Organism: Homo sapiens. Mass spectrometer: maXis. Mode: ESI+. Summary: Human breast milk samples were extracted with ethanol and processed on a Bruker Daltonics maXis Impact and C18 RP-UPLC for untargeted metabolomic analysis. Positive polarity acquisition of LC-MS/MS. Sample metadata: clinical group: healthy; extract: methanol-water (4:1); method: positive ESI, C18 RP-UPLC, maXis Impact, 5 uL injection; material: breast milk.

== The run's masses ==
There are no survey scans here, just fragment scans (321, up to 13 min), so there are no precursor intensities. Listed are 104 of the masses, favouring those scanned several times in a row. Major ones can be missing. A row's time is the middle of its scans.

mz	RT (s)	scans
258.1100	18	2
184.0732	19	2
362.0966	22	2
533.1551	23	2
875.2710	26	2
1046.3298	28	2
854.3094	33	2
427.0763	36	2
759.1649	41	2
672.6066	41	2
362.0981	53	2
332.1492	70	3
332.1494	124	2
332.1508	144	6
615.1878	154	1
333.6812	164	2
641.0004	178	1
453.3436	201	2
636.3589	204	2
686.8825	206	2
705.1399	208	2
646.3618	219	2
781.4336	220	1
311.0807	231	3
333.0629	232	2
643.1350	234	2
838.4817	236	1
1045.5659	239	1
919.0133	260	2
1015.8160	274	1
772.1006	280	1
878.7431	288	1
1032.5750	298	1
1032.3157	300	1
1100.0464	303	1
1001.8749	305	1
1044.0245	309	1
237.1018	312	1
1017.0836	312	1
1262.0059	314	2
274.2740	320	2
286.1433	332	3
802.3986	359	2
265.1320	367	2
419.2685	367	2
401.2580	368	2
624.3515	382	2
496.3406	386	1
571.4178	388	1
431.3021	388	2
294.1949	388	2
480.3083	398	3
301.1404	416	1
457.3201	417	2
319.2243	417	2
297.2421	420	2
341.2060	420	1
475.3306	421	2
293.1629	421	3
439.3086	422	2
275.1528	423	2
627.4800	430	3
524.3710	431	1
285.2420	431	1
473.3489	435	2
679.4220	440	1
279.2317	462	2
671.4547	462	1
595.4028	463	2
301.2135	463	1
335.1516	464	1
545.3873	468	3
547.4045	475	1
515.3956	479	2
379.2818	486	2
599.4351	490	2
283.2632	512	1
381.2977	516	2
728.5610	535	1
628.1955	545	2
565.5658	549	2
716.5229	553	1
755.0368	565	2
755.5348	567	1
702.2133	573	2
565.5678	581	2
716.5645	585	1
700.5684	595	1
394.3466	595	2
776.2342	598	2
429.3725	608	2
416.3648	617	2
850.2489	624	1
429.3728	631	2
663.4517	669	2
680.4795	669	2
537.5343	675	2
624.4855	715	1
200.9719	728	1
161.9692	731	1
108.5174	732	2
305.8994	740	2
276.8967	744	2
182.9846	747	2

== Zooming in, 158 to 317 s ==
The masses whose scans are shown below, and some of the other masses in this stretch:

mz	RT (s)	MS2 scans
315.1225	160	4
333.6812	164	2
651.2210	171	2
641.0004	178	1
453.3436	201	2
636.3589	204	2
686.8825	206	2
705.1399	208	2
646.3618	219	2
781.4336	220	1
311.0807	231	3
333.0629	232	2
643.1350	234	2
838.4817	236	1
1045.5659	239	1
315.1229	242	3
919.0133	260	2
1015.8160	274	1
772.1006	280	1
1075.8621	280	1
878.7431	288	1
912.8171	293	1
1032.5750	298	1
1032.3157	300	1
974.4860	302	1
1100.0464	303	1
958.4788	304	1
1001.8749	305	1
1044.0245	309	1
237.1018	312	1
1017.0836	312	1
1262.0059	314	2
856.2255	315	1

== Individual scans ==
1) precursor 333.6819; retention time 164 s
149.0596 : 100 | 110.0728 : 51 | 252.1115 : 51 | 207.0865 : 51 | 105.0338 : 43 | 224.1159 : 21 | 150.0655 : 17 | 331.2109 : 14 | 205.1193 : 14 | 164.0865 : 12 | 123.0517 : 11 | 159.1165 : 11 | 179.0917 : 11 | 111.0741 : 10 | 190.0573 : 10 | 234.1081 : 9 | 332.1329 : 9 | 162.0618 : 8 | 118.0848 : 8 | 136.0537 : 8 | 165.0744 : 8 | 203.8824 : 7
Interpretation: No confident formula. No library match.

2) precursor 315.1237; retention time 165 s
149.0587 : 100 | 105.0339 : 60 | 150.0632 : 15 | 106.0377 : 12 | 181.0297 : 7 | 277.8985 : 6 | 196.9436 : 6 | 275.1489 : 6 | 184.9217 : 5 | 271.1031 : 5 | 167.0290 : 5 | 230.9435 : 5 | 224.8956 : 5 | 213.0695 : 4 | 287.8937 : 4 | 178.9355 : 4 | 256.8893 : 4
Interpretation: [M+H]+ of C18H18O5, probably Diethylene glycol dibenzoate, O=C(OCCOCCOC(=O)c1ccccc1)c1ccccc1. This scan alone may not settle the call.
Ranked candidates for C18H18O5 [M+H]+: Diethylene glycol dibenzoate, O=C(OCCOCCOC(=O)c1ccccc1)c1ccccc1, p=87%; not listed, p=13%
Assigned peaks: 105.0339 C7H5O+ benzoyl; 149.0587 C9H9O2+; 213.0695 C17H9+

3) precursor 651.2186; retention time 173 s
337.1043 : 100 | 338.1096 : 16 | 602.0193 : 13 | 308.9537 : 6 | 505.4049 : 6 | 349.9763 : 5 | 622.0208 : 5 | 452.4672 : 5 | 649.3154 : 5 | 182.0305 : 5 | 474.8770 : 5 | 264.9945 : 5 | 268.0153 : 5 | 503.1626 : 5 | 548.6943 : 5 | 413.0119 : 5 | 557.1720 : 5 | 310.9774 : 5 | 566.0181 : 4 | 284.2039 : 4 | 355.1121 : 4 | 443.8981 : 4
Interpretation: Tentatively Diethylene glycol dibenzoate, O=C(OCCOCCOC(=O)c1ccccc1)c1ccccc1 or a related isomer (C18H18O5, [2M+Na]+). This ion alone may not settle the call.
Assigned peaks: 264.9945 C9H6NaO8+; 337.1043 C18H18NaO5+; 355.1121 C27H15O+

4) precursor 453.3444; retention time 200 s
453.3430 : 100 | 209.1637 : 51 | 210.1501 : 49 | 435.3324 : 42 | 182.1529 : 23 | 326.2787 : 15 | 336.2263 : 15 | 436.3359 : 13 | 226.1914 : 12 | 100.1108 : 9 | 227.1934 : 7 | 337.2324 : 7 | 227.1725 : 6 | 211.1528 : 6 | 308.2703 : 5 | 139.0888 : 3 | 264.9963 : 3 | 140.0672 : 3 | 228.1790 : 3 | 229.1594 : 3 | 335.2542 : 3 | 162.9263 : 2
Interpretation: Tentative composition C24H45N4O4+. This scan alone may not settle the call.
Assigned peaks: 209.1637 C12H21N2O+; 226.1914 C12H24N3O+; 229.1594 C16H21O+; 308.2703 C18H34N3O+; 326.2787 C18H36N3O2+; 435.3324 C24H43N4O3+ loss of H2O; 453.3430 C24H45N4O4+ (precursor)

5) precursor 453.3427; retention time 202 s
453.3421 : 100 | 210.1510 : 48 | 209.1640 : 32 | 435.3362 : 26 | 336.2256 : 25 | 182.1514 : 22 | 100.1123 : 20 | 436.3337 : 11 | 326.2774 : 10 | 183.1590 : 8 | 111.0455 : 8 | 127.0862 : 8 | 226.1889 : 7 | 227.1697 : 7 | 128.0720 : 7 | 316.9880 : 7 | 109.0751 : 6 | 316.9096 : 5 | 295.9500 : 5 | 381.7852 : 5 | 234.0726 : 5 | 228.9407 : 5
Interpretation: Tentative composition C24H45N4O4+.

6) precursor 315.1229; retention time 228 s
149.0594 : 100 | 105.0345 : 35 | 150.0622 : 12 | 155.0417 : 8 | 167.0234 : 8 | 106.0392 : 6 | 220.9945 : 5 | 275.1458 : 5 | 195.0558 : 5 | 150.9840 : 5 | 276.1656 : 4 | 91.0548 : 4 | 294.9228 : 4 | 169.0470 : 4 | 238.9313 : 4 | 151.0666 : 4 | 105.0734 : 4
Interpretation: [M+H]+ of C18H18O5; best candidate, uncertain: Diethylene glycol dibenzoate, O=C(OCCOCCOC(=O)c1ccccc1)c1ccccc1. This scan alone may not settle the call.
Ranked candidates for C18H18O5 [M+H]+: Diethylene glycol dibenzoate, O=C(OCCOCCOC(=O)c1ccccc1)c1ccccc1, p=65%; not listed, p=35%
Assigned peaks: 91.0548 C7H7+; 105.0345 C7H5O+; 149.0594 C9H9O2+

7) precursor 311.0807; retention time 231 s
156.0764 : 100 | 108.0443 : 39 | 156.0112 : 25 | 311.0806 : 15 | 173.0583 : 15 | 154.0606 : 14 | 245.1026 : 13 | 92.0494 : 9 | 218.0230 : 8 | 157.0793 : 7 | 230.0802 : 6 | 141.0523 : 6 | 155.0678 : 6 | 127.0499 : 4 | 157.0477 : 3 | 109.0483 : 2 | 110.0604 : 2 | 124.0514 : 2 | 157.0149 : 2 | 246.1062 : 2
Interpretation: [M+H]+ of C12H14N4O4S, probably Sulfadimethoxine, COc1cc(NS(=O)(=O)c2ccc(N)cc2)nc(OC)n1. Class: Benzene and substituted derivatives.
Ranked candidates for C12H14N4O4S [M+H]+: Sulfadimethoxine, COc1cc(NS(=O)(=O)c2ccc(N)cc2)nc(OC)n1, p=79%; sulphamoprine, COc1cc(OC)nc(NS(=O)(=O)c2ccc(N)cc2)n1, p=9%; Sulfadoxine, COc1ncnc(NS(=O)(=O)c2ccc(N)cc2)c1OC, p=5%; not listed, p=7%
Assigned peaks: 92.0494 C6H6N+; 108.0443 C6H6NO+; 154.0606 C6H8N3O2+; 156.0112 C6H6NO2S+; 156.0764 C6H10N3O2+; 173.0583 C9H7N3O+•; 218.0230 C6H8N3O4S+ loss of C6H7N; 245.1026 C12H13N4O2+ loss of H2O2S; 311.0806 C12H15N4O4S+ (precursor)

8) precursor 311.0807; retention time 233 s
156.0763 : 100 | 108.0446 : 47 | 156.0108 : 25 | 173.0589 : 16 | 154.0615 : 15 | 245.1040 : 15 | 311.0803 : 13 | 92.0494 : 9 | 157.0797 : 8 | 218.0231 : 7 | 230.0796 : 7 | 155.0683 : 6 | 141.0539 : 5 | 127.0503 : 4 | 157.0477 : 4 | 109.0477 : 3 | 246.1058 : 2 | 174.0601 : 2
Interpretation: [M+H]+ of C12H14N4O4S, probably Sulfadimethoxine, COc1cc(NS(=O)(=O)c2ccc(N)cc2)nc(OC)n1. Class: Benzene and substituted derivatives.
Ranked candidates for C12H14N4O4S [M+H]+: Sulfadimethoxine, COc1cc(NS(=O)(=O)c2ccc(N)cc2)nc(OC)n1, p=79%; sulphamoprine, COc1cc(OC)nc(NS(=O)(=O)c2ccc(N)cc2)n1, p=9%; Sulfadoxine, COc1ncnc(NS(=O)(=O)c2ccc(N)cc2)c1OC, p=5%; not listed, p=7%
Assigned peaks: 92.0494 C6H6N+; 108.0446 C6H6NO+; 127.0503 C5H7N2O2+; 141.0539 C7H9O3+; 154.0615 C6H8N3O2+; 156.0108 C6H6NO2S+; 156.0763 C6H10N3O2+; 218.0231 C6H8N3O4S+ loss of C6H7N; 245.1040 C12H13N4O2+ loss of H2O2S; 311.0803 C12H15N4O4S+ (precursor)

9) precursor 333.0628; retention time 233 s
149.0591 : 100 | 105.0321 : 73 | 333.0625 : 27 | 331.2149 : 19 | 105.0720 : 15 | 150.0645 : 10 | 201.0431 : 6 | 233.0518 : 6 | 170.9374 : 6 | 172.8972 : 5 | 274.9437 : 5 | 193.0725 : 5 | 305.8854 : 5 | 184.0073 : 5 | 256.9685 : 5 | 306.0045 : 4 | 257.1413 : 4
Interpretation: Comes out with scan 7, and the two masses fit one molecule, C12H14N4O4S, as [M+H]+ there and [M+Na]+ here. [M+Na]+ of C12H14N4O4S; best candidate, uncertain: Sulfadimethoxine, COc1cc(NS(=O)(=O)c2ccc(N)cc2)nc(OC)n1. This ion alone may not settle the call.
Assigned peaks: 149.0591 C9H9O2+; 193.0725 C8H9N4O2+; 333.0625 C12H14N4NaO4S+ (precursor)

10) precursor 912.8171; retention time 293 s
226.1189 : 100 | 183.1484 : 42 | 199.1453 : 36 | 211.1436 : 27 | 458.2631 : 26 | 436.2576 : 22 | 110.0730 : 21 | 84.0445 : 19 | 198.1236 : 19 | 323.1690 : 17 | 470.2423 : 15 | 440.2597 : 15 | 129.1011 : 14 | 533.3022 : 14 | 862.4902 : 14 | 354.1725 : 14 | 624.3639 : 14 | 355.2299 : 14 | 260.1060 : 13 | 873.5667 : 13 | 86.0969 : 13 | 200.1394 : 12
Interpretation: Small ions: 86.0969 C5H12N+, 84.0445 C4H6NO+. No confident formula. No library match.

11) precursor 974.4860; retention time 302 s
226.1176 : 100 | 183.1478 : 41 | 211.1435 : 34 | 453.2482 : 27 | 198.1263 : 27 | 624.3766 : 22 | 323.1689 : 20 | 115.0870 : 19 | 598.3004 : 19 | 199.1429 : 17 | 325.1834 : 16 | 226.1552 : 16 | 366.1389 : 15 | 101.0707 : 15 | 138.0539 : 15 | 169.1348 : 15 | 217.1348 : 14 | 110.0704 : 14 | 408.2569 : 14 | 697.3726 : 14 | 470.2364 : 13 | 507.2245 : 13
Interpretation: Small ions: 115.0870 C5H11N2O+, 110.0704 C5H8N3+, 101.0707 C4H9N2O+. No confident formula. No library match.

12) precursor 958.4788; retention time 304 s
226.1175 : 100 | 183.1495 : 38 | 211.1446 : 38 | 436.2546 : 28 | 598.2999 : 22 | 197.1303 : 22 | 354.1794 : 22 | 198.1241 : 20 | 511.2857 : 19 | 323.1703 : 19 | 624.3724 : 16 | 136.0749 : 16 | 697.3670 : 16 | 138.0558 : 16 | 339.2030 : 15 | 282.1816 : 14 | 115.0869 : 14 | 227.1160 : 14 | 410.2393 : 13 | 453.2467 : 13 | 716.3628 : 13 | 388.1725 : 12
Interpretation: Small ions: 138.0558 C7H8NO2+, 115.0869 C5H11N2O+. No confident formula. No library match.

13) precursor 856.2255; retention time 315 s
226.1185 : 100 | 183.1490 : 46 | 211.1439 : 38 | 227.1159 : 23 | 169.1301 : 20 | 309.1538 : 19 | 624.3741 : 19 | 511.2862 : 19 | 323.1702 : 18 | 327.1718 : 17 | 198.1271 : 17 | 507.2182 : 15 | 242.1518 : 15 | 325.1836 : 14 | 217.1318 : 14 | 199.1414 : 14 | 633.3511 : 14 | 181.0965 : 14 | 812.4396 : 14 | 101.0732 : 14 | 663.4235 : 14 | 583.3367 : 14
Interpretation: No confident formula. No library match.

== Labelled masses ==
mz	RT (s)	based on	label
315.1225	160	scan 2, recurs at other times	likely Diethylene glycol dibenzoate, C18H18O5 [M+H]+, usually a lab contaminant (perhaps background, or a peak's tail)
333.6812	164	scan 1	unknown
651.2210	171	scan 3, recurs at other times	tentatively Diethylene glycol dibenzoate or an isomer, C18H18O5 [2M+Na]+, usually a lab contaminant (perhaps background, or a peak's tail)
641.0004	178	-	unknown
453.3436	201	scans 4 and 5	tentatively C24H45N4O4+
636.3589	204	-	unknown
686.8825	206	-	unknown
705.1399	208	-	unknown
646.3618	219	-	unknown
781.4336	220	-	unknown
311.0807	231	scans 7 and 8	likely Sulfadimethoxine, C12H14N4O4S [M+H]+, often an added standard
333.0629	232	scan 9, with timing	probably [M+Na]+ of the molecule that gives 311.0807 (likely Sulfadimethoxine), often an added standard
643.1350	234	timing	probably [2M+Na]+ of the molecule that gives 311.0807 (likely Sulfadimethoxine), often an added standard
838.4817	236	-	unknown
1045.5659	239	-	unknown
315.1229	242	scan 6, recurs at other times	tentatively Diethylene glycol dibenzoate, C18H18O5 [M+H]+, usually a lab contaminant (perhaps background, or a peak's tail)
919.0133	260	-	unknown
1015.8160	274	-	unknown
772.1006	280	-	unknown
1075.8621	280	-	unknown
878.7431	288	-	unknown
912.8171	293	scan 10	unknown
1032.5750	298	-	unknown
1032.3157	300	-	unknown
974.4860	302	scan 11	unknown
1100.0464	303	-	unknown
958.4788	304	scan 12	unknown
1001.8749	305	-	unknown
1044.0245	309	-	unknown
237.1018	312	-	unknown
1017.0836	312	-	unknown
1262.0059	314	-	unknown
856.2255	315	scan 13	unknown

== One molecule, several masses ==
- At 231 s, 3 masses probably come from one molecule, likely Sulfadimethoxine (C12H14N4O4S), often an added standard: 311.0807 [M+H]+, 333.0629 [M+Na]+ and 643.1350 [2M+Na]+.